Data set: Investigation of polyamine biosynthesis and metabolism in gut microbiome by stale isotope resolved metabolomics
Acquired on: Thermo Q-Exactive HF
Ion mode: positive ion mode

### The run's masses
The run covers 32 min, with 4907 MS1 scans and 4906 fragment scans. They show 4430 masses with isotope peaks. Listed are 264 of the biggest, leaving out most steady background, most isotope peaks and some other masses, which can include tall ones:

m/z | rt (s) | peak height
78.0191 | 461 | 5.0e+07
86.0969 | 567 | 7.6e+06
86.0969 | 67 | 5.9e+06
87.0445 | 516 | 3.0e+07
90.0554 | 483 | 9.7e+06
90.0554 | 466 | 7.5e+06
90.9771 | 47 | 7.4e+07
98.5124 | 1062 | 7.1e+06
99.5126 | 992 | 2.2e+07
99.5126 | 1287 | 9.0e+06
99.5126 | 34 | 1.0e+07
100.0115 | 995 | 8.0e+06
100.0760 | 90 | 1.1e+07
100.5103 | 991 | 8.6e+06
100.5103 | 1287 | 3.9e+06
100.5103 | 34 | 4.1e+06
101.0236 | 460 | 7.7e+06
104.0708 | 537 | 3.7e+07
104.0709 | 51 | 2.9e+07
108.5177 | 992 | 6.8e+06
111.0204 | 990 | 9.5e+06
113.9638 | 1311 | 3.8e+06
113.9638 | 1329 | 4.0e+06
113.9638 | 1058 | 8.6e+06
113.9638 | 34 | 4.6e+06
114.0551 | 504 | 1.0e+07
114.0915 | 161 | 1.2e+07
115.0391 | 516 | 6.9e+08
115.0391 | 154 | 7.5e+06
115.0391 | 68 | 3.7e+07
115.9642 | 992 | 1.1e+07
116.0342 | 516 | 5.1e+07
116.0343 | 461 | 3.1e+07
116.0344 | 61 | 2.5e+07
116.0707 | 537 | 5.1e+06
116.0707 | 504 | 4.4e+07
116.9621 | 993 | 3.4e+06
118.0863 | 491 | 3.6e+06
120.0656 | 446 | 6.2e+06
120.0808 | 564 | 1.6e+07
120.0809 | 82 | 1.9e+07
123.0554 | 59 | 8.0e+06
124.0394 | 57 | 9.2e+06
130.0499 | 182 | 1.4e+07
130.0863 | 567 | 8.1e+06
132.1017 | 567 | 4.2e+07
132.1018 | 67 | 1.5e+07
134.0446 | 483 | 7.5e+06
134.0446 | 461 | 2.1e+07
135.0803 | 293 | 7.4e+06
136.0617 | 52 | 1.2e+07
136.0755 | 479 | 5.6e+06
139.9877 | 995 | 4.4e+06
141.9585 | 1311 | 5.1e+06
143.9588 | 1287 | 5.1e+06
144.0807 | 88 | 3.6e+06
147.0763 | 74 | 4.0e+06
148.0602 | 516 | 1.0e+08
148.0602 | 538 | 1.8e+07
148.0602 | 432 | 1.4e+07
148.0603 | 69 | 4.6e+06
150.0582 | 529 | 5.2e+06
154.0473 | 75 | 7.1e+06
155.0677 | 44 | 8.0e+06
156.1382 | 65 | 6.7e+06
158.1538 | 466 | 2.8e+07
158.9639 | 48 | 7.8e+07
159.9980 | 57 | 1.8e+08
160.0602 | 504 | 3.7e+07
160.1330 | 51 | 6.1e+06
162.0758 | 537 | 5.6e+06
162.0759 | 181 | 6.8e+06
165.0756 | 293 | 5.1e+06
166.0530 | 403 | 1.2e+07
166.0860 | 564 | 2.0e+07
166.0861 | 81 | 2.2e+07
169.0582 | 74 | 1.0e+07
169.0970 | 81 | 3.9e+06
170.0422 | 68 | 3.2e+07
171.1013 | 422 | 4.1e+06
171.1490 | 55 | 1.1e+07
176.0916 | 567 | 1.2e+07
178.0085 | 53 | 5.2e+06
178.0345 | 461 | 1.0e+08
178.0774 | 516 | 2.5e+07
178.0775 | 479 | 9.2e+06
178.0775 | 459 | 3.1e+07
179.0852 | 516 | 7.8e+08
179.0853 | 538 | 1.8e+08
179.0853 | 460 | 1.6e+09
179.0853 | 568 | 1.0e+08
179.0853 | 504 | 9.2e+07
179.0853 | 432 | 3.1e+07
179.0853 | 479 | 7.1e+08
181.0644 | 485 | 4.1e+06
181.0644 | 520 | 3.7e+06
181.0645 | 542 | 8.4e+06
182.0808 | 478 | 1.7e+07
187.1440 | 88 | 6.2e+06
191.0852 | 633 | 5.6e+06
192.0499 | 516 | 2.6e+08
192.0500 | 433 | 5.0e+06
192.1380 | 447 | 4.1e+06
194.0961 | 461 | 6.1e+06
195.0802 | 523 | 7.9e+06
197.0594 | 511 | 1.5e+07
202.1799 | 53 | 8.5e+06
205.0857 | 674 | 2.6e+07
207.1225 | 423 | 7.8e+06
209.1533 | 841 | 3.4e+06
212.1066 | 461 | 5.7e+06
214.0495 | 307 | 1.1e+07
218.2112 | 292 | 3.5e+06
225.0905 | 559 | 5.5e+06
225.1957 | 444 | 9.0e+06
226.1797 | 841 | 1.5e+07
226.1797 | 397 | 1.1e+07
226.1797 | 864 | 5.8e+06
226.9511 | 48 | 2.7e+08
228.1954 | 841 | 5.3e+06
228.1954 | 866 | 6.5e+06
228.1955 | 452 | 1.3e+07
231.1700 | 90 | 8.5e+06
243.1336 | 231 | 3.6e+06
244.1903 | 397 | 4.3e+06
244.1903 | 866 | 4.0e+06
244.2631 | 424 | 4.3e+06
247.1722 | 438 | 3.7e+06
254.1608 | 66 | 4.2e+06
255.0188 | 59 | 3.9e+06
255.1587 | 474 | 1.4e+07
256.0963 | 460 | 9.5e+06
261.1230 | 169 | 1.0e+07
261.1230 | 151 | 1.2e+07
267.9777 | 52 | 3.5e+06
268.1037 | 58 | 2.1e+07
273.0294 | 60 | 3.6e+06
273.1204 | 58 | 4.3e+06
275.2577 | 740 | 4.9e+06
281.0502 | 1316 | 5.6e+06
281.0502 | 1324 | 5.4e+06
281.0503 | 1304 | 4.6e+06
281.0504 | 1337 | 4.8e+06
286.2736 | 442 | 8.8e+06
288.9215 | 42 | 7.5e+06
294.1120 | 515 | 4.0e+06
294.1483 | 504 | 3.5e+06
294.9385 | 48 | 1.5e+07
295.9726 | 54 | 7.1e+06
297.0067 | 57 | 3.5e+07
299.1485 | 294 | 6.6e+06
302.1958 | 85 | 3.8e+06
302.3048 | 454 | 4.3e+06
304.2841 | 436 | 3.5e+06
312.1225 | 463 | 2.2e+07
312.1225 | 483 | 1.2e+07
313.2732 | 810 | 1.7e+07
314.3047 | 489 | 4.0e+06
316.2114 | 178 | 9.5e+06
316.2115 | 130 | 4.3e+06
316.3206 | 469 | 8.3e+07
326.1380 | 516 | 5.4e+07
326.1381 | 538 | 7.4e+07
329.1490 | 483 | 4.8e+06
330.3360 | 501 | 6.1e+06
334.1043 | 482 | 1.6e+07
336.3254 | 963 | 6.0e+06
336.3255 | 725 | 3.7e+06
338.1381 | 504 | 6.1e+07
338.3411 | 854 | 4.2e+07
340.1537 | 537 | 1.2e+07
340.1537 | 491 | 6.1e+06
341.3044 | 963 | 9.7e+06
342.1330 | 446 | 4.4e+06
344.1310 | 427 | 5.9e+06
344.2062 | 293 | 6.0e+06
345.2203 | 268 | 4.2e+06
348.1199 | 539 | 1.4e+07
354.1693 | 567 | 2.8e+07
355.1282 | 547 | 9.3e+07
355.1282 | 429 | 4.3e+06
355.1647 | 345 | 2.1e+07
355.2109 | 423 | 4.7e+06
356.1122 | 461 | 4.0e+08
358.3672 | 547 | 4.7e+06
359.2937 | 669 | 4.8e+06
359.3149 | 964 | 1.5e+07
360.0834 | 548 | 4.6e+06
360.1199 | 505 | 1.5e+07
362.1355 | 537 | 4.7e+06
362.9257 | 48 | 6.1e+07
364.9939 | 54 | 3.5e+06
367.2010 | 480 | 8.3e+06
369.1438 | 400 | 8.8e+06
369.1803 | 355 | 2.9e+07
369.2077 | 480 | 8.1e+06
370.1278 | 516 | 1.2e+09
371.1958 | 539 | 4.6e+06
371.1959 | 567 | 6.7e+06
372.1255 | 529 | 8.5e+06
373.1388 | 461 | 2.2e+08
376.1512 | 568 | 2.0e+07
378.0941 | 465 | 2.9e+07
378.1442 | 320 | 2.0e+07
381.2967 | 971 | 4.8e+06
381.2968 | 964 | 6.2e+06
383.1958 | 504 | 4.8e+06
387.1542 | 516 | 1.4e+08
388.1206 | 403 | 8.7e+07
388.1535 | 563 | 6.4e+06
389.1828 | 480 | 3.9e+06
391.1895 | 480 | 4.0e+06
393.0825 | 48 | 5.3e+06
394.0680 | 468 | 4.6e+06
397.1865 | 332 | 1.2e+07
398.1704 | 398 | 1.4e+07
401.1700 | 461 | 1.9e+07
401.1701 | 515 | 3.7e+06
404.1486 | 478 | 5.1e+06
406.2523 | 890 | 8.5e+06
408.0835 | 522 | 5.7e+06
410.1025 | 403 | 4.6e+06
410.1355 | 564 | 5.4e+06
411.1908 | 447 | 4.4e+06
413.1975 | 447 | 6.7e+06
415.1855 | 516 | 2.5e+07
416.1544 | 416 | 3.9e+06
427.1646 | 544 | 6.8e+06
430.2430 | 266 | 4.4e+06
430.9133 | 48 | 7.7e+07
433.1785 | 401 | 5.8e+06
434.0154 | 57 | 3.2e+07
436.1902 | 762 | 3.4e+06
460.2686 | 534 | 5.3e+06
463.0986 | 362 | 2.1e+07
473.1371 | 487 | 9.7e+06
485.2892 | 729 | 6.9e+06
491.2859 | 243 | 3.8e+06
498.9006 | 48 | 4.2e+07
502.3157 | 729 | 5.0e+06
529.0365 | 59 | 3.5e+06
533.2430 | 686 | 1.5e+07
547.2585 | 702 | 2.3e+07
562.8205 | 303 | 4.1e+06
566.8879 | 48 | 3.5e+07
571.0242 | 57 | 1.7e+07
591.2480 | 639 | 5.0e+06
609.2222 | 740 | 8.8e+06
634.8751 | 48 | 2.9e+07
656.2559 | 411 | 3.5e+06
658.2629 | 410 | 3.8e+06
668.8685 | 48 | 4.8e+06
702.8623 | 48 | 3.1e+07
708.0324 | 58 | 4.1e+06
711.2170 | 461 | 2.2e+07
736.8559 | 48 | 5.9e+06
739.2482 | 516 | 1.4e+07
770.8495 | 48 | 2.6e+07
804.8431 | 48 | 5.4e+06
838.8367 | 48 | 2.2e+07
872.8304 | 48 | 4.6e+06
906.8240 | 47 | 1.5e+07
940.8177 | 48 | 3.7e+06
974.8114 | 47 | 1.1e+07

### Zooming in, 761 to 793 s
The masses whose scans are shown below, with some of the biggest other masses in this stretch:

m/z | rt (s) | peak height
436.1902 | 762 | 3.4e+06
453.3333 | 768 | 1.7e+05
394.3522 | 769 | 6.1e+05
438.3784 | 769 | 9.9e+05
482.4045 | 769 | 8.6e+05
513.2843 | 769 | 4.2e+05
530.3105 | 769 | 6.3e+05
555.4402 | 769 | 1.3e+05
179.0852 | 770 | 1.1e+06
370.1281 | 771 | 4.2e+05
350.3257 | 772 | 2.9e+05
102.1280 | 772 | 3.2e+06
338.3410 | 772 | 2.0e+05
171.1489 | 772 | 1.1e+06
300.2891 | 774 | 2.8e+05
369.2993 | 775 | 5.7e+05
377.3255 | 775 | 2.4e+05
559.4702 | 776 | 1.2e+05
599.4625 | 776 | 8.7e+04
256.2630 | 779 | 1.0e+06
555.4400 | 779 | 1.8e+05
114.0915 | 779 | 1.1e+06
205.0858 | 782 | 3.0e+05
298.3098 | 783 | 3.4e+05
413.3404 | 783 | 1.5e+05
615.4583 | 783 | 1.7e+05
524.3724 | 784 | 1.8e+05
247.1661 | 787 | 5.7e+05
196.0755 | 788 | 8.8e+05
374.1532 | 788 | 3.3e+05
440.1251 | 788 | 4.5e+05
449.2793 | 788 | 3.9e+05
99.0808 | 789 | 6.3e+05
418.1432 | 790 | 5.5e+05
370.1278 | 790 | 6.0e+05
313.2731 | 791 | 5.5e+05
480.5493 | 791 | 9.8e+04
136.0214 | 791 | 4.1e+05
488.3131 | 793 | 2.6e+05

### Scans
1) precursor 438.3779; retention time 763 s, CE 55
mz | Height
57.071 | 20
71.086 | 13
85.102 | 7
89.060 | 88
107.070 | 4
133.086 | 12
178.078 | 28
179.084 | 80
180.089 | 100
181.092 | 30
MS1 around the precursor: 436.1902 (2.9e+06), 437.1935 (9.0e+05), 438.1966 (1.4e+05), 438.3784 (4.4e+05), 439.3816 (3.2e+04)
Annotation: The ion is C23H52NO6+. A better scan would help confirm this.

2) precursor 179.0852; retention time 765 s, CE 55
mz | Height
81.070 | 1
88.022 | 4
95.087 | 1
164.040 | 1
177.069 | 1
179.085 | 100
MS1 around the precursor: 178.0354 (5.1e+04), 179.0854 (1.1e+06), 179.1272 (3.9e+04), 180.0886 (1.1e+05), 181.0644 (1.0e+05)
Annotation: The ion is C14H11+. A better scan would help confirm this.

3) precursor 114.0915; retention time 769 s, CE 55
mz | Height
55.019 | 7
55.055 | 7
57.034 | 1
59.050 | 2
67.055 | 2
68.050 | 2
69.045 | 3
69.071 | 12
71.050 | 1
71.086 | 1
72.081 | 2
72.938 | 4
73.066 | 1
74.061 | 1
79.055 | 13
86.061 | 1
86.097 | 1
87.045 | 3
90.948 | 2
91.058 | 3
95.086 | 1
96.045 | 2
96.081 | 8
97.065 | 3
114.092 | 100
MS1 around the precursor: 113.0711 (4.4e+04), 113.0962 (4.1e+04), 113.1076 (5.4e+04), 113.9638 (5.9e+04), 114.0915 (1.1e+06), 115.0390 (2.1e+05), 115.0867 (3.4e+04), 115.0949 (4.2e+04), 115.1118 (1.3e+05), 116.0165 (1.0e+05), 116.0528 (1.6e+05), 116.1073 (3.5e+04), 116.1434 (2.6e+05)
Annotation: [M+H]+ of C6H11NO; best candidate, uncertain: Caprolactam, OC1=NCCCCC1. Confidence 0.69.
Peak assignments: m/z 114.092 C6H12NO+ precursor; m/z 97.065 C6H9O+ (loss of NH3); m/z 96.081 C6H10N+ (loss of H2O); m/z 86.097 C5H12N+ (loss of CO); m/z 86.061 C4H8NO+ (loss of C2H4); m/z 79.055 C6H7+ (loss of H2O + NH3); m/z 74.061 C3H8NO+ (loss of C3H4); m/z 73.066 C4H9O+ (loss of C2H3N); m/z 72.081 C4H10N+ (loss of C2H2O); m/z 71.086 C5H11+ (loss of HNCO); m/z 69.071 C5H9+ (loss of CH3NO); m/z 68.050 C4H6N+ (loss of C2H6O); m/z 67.055 C5H7+ (loss of CH5NO); m/z 59.050 C3H7O+ (loss of C3H5N); m/z 57.034 C3H5O+ (loss of C3H7N); m/z 55.055 C4H7+ (loss of C2H5NO); m/z 55.019 C3H3O+ (loss of C3H9N)
Chance of each structure for C6H11NO [M+H]+: Caprolactam, OC1=NCCCCC1, p=0.69; Cyclohexanone oxime, ON=C1CCCCC1, p=0.07; none of these, p=0.24

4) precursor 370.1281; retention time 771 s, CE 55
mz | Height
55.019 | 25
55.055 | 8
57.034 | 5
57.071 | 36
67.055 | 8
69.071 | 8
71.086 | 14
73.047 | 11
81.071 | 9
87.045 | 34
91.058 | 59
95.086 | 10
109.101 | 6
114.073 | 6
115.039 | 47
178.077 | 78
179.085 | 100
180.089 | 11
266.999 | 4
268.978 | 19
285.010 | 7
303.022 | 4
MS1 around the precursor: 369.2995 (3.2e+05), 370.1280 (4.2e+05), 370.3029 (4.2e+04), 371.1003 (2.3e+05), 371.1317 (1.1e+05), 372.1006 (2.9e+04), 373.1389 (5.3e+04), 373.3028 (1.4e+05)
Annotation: Small ions: 115.039 C5H7O3+, 109.101 C8H13+, 95.086 C7H11+, 87.045 C4H7O2+.

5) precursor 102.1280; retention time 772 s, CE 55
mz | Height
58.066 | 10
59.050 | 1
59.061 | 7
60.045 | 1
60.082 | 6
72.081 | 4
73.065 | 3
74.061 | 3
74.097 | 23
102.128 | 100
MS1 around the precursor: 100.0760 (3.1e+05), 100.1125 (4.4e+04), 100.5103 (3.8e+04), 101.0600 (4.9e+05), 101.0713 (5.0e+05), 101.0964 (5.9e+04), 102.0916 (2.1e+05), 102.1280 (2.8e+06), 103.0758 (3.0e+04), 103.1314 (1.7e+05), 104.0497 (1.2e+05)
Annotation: [M+H]+ of C6H15N, probably Triethylamine, CCN(CC)CC. Confidence 0.79. Class: Organonitrogen compounds.
Peak assignments: m/z 102.128 C6H16N+ precursor; m/z 74.097 C4H12N+ (loss of C2H4); m/z 72.081 C4H10N+ (loss of C2H6); m/z 60.082 C3H10N+ (loss of C3H6); m/z 58.066 C3H8N+ (loss of C3H8)
Chance of each structure for C6H15N [M+H]+: Triethylamine, CCN(CC)CC, p=0.79; none of these, p=0.21

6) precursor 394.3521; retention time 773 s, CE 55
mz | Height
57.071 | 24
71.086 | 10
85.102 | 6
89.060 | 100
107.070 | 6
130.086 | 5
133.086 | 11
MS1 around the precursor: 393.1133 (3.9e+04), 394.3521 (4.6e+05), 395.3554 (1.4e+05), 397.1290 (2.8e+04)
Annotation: Likely formula C21H44O5 ([M+NH4]+, ion C21H48NO5+). Confidence 0.92. Class: Organooxygen compounds.
Peak assignments: m/z 107.070 C4H11O3+; m/z 85.102 C6H13+; m/z 71.086 C5H11+; m/z 57.071 C4H9+
Chance of each structure for C21H44O5 [M+NH4]+: 2-[2-[2-(2-tridecoxyethoxy)ethoxy]ethoxy]ethanol, CCCCCCCCCCCCCOCCOCCOCCOCCO, p=0.48; none of these, p=0.52

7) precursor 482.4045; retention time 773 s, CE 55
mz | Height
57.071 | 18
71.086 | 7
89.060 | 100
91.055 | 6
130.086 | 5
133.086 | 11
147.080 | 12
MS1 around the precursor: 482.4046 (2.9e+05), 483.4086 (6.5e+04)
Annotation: Likely formula C25H52O7 ([M+NH4]+, ion C25H56NO7+). Confidence 0.93. Class: Organooxygen compounds.
Peak assignments: m/z 147.080 C10H11O+; m/z 91.055 C7H7+; m/z 71.086 C5H11+; m/z 57.071 C4H9+
Chance of each structure for C25H52O7 [M+NH4]+: CCCCCCCCCCCCCOCCOCCOCCOCCOCCOCCO, p=0.51; CC(C)CCCCCCCCCCOCCOCCOCCOCCOCCOCCO, p=0.04; none of these, p=0.45

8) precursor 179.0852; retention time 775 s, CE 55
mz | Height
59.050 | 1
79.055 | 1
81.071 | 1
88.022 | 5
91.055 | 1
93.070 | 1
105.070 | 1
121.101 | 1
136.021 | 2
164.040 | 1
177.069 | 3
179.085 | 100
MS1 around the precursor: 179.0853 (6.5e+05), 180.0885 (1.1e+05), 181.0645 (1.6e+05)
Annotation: Tentative composition C14H11+. May be an in-source fragment.

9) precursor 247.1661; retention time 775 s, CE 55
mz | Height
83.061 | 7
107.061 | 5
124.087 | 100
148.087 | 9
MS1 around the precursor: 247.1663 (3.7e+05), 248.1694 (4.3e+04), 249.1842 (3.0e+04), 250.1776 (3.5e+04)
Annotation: Tentative composition C12H19N6+. Confidence 0.74.
Peak assignments: m/z 148.087 C8H10N3+ (loss of C4H9N3); m/z 124.087 C6H10N3+; m/z 107.061 C6H7N2+; m/z 83.061 C4H7N2+

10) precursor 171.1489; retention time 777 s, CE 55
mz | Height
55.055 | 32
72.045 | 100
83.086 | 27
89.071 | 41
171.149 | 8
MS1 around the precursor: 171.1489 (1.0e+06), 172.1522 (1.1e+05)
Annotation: Likely formula C9H18N2O ([M+H]+, ion C9H19N2O+). Confidence 0.89.
Peak assignments: m/z 171.149 C9H19N2O+ precursor; m/z 89.071 C3H9N2O+ (loss of C6H10); m/z 83.086 C6H11+ (loss of C3H8N2O); m/z 72.045 C3H6NO+ (loss of C6H13N); m/z 55.055 C4H7+
Chance of each structure for C9H18N2O [M+H]+: 3-Cyclohexyl-1,1-dimethylurea, CN(C)C(=O)NC1CCCCC1, p=0.28; none of these, p=0.72

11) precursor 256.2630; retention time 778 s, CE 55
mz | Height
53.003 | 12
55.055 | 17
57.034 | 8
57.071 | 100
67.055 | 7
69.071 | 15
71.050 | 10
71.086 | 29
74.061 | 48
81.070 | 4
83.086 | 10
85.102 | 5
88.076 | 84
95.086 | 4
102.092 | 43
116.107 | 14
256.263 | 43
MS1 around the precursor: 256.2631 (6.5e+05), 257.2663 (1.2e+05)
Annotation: Likely Palmitamide, CCCCCCCCCCCCCCCC(N)=O or a close isomer (C16H33NO, [M+H]+). Confidence 0.87.
Peak assignments: m/z 256.263 C16H34NO+ precursor; m/z 116.107 C6H14NO+; m/z 102.092 C5H12NO+; m/z 95.086 C7H11+; m/z 88.076 C4H10NO+; m/z 85.102 C6H13+; m/z 83.086 C6H11+; m/z 81.070 C6H9+; m/z 74.061 C3H8NO+; m/z 71.086 C5H11+; m/z 71.050 C4H7O+; m/z 69.071 C5H9+; m/z 67.055 C5H7+; m/z 57.071 C4H9+; m/z 57.034 C3H5O+; m/z 55.055 C4H7+

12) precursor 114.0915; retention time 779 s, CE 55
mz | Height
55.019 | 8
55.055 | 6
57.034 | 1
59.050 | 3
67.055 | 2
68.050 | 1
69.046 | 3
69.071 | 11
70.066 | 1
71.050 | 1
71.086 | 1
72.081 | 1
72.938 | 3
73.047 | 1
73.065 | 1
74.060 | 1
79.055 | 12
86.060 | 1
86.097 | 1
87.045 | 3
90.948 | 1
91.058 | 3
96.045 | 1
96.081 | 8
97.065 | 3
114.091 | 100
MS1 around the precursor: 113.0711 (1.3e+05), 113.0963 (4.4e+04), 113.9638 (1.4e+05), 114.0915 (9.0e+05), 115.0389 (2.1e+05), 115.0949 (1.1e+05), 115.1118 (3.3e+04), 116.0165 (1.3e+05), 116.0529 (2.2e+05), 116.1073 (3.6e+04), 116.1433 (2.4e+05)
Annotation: [M+H]+ of C6H11NO; best candidate, uncertain: Caprolactam, OC1=NCCCCC1. Confidence 0.69.
Peak assignments: m/z 114.091 C6H12NO+ precursor; m/z 97.065 C6H9O+ (loss of NH3); m/z 96.081 C6H10N+ (loss of H2O); m/z 86.097 C5H12N+ (loss of CO); m/z 86.060 C4H8NO+ (loss of C2H4); m/z 79.055 C6H7+ (loss of H2O + NH3); m/z 74.060 C3H8NO+ (loss of C3H4); m/z 73.065 C4H9O+ (loss of C2H3N); m/z 72.081 C4H10N+ (loss of C2H2O); m/z 71.086 C5H11+ (loss of HNCO); m/z 70.066 C4H8N+ (loss of C2H4O); m/z 69.071 C5H9+ (loss of CH3NO); m/z 68.050 C4H6N+ (loss of C2H6O); m/z 67.055 C5H7+ (loss of CH5NO); m/z 59.050 C3H7O+ (loss of C3H5N); m/z 57.034 C3H5O+ (loss of C3H7N); m/z 55.055 C4H7+ (loss of C2H5NO); m/z 55.019 C3H3O+ (loss of C3H9N)
Chance of each structure for C6H11NO [M+H]+: Caprolactam, OC1=NCCCCC1, p=0.69; Cyclohexanone oxime, ON=C1CCCCC1, p=0.07; none of these, p=0.24

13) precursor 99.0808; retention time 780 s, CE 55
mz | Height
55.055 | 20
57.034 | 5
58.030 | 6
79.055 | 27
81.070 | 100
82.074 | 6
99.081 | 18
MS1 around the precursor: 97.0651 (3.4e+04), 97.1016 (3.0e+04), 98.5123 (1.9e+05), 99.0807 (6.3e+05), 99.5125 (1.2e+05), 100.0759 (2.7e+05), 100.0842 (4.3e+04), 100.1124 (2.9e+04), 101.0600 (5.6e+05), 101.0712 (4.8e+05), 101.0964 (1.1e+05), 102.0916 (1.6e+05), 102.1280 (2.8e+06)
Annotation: Likely formula C6H10O ([M+H]+, ion C6H11O+). Confidence 0.78.
Peak assignments: m/z 99.081 C6H11O+ precursor; m/z 81.070 C6H9+ (loss of H2O); m/z 57.034 C3H5O+ (loss of C3H6); m/z 55.055 C4H7+ (loss of C2H4O)
Chance of each structure for C6H10O [M+H]+: Cyclohexanone, O=C1CCCCC1, p=0.25; 3-methylcyclopentanone, CC1CCC(=O)C1, p=0.08; 4-hexen-3-one, CC=CC(=O)CC, p=0.07; none of these, p=0.60

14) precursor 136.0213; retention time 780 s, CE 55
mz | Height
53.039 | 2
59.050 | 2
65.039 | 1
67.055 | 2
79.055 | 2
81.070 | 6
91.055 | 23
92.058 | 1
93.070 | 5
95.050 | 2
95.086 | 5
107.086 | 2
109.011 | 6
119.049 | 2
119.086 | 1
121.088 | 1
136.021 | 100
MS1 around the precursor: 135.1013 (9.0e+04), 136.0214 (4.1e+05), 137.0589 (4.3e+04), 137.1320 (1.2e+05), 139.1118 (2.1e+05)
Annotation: Tentative composition C7H6NS+.

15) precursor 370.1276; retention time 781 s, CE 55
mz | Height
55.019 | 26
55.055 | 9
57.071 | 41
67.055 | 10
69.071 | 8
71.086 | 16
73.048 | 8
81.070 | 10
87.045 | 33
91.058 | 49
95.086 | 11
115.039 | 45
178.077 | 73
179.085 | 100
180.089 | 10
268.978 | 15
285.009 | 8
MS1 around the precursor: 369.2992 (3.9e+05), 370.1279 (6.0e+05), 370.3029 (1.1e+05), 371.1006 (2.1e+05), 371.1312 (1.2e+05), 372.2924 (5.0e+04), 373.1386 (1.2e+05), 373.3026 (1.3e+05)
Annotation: Small ions: 115.039 C5H7O3+, 95.086 C7H11+, 87.045 C4H7O2+, 81.070 C6H9+.

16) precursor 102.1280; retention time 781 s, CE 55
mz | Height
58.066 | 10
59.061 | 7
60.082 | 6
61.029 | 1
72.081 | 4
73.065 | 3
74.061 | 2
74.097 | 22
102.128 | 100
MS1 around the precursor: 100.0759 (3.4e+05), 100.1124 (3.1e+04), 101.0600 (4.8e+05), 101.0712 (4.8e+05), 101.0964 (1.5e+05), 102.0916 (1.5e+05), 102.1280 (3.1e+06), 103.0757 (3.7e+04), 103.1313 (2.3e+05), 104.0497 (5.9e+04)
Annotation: [M+H]+ of C6H15N, probably Triethylamine, CCN(CC)CC. Confidence 0.80.
Peak assignments: m/z 102.128 C6H16N+ precursor; m/z 74.097 C4H12N+ (loss of C2H4); m/z 72.081 C4H10N+ (loss of C2H6); m/z 60.082 C3H10N+ (loss of C3H6); m/z 58.066 C3H8N+ (loss of C3H8)
Chance of each structure for C6H15N [M+H]+: Triethylamine, CCN(CC)CC, p=0.80; none of these, p=0.20

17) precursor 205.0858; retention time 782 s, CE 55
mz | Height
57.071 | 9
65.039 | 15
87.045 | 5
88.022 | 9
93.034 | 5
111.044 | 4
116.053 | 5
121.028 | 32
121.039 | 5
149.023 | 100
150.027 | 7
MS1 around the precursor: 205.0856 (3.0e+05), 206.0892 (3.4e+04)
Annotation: Likely Monobutyl phthalate, CCCCOC(=O)c1ccccc1C(=O)O or a close isomer (C12H14O4, [M+H-H2O]+). Confidence 0.87. Class: Benzene and substituted derivatives.
Peak assignments: m/z 149.023 C8H5O3+ (loss of C4H8); m/z 121.028 C7H5O2+ (loss of C5H8O); m/z 111.044 C6H7O2+ (loss of C6H6O); m/z 93.034 C6H5O+; m/z 87.045 C4H7O2+; m/z 65.039 C5H5+; m/z 57.071 C4H9+
Chance of each structure for C12H14O4 [M+H-H2O]+: Monobutyl phthalate, CCCCOC(=O)c1ccccc1C(=O)O, p=0.45; none of these, p=0.55

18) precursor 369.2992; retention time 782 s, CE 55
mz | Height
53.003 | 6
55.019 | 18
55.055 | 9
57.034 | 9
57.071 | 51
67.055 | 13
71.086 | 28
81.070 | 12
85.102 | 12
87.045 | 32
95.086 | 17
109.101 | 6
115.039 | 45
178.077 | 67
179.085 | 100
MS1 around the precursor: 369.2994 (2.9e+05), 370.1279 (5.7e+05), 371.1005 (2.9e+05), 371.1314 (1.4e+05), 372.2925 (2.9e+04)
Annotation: Tentative composition C22H41O4+. Confidence 0.59.
Peak assignments: m/z 115.039 C5H7O3+; m/z 109.101 C8H13+; m/z 95.086 C7H11+; m/z 87.045 C4H7O2+; m/z 85.102 C6H13+; m/z 81.070 C6H9+; m/z 71.086 C5H11+; m/z 67.055 C5H7+; m/z 57.071 C4H9+; m/z 57.034 C3H5O+; m/z 55.055 C4H7+; m/z 55.019 C3H3O+; m/z 53.003 C3HO+

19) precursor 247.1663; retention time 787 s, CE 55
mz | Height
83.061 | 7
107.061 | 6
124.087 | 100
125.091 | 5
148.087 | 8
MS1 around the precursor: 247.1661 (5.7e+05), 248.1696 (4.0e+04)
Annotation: Tentative composition C12H19N6+. Confidence 0.74.
Peak assignments: m/z 148.087 C8H10N3+ (loss of C4H9N3); m/z 124.087 C6H10N3+; m/z 107.061 C6H7N2+; m/z 83.061 C4H7N2+

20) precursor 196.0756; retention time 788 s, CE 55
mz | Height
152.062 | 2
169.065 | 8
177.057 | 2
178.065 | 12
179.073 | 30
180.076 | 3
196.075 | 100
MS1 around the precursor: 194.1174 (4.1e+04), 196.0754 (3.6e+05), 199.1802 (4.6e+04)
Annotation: Likely formula C13H9NO ([M+H]+, ion C13H10NO+). Confidence 0.98.
Peak assignments: m/z 196.075 C13H10NO+ precursor; m/z 179.073 C13H9N+•; m/z 178.065 C13H8N+ (loss of H2O); m/z 169.065 C12H9O+ (loss of HCN)
Chance of each structure for C13H9NO [M+H]+: N-fluoren-9-ylidenehydroxylamine, ON=C1c2ccccc2-c2ccccc21, p=0.49; 5-oxidophenanthridin-5-ium, [O-][n+]1cc2ccccc2c2ccccc21, p=0.03; none of these, p=0.48

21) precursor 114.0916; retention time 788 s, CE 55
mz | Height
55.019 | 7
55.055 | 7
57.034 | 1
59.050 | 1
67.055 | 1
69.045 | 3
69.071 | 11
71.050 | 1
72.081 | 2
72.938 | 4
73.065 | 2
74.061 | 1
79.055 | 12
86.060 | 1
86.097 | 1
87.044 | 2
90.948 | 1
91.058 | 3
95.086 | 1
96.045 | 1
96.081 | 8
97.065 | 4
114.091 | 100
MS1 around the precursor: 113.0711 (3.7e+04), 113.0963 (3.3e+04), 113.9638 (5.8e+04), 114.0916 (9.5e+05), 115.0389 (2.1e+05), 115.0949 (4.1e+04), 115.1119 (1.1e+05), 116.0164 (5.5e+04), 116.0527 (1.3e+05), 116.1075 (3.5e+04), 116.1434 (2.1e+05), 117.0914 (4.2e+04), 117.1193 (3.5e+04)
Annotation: [M+H]+ of C6H11NO; best candidate, uncertain: Caprolactam, OC1=NCCCCC1. Confidence 0.69.
Peak assignments: m/z 114.091 C6H12NO+ precursor; m/z 97.065 C6H9O+ (loss of NH3); m/z 96.081 C6H10N+ (loss of H2O); m/z 86.097 C5H12N+ (loss of CO); m/z 86.060 C4H8NO+ (loss of C2H4); m/z 79.055 C6H7+ (loss of H2O + NH3); m/z 74.061 C3H8NO+ (loss of C3H4); m/z 73.065 C4H9O+ (loss of C2H3N); m/z 72.081 C4H10N+ (loss of C2H2O); m/z 69.071 C5H9+ (loss of CH3NO); m/z 67.055 C5H7+ (loss of CH5NO); m/z 59.050 C3H7O+ (loss of C3H5N); m/z 57.034 C3H5O+ (loss of C3H7N); m/z 55.055 C4H7+ (loss of C2H5NO); m/z 55.019 C3H3O+ (loss of C3H9N)
Chance of each structure for C6H11NO [M+H]+: Caprolactam, OC1=NCCCCC1, p=0.69; Cyclohexanone oxime, ON=C1CCCCC1, p=0.07; none of these, p=0.24

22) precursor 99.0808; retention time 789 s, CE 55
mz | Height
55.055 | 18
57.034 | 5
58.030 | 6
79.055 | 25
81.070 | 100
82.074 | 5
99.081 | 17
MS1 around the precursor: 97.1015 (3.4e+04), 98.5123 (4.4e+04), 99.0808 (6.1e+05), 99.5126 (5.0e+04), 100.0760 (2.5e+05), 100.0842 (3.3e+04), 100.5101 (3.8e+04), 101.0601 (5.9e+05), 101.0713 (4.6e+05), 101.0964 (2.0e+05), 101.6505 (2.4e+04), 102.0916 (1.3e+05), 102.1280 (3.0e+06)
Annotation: Likely formula C6H10O ([M+H]+, ion C6H11O+). Confidence 0.78.
Peak assignments: m/z 99.081 C6H11O+ precursor; m/z 81.070 C6H9+ (loss of H2O); m/z 57.034 C3H5O+ (loss of C3H6); m/z 55.055 C4H7+ (loss of C2H4O)
Chance of each structure for C6H10O [M+H]+: Cyclohexanone, O=C1CCCCC1, p=0.25; 3-methylcyclopentanone, CC1CCC(=O)C1, p=0.08; 4-hexen-3-one, CC=CC(=O)CC, p=0.07; none of these, p=0.60

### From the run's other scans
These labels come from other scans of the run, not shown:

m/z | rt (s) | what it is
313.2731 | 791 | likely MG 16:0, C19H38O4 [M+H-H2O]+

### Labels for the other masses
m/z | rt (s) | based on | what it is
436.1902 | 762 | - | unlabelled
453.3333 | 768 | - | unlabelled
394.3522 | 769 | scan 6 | probably C21H44O5 [M+NH4]+, in a PEG-type series, so probably a contaminant
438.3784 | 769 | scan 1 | probably C23H52NO6+, in a PEG-type series, so probably a contaminant
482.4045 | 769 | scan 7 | probably C25H52O7 [M+NH4]+, in a PEG-type series, so probably a contaminant
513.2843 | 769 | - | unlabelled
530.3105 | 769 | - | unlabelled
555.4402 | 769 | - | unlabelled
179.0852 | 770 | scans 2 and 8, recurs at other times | probably C14H11+ (perhaps background, or a peak's tail)
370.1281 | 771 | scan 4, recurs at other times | unlabelled (perhaps background, or a peak's tail)
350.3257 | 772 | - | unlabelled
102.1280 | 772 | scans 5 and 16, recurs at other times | likely Triethylamine, C6H15N [M+H]+, usually a lab contaminant (perhaps background, or a peak's tail)
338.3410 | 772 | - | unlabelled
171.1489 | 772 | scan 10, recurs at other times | probably C9H18N2O [M+H]+ (perhaps background, or a peak's tail)
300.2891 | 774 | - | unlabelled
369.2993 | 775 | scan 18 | tentatively C22H41O4+
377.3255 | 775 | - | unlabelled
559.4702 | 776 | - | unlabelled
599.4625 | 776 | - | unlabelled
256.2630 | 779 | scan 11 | likely Palmitamide or an isomer, C16H33NO [M+H]+, usually a lab contaminant
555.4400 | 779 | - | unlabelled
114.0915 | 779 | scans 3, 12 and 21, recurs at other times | tentatively Caprolactam, C6H11NO [M+H]+, usually a lab contaminant (perhaps background, or a peak's tail)
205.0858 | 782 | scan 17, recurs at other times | likely Monobutyl phthalate or an isomer, C12H14O4 [M+H-H2O]+, usually a lab contaminant (perhaps background, or a peak's tail)
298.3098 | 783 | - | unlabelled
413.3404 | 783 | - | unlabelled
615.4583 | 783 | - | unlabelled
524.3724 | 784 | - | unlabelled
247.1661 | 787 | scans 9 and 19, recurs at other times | tentatively C12H19N6+ (perhaps background, or a peak's tail)
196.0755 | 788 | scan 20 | probably C13H9NO [M+H]+
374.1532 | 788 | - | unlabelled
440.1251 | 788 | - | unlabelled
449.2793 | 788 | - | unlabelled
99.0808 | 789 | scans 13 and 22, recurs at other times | probably C6H10O [M+H]+ (perhaps background, or a peak's tail)
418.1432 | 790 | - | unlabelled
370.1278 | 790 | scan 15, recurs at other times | unlabelled (perhaps background, or a peak's tail)
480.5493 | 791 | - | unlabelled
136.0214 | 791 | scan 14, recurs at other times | tentatively C7H6NS+ (perhaps background, or a peak's tail)
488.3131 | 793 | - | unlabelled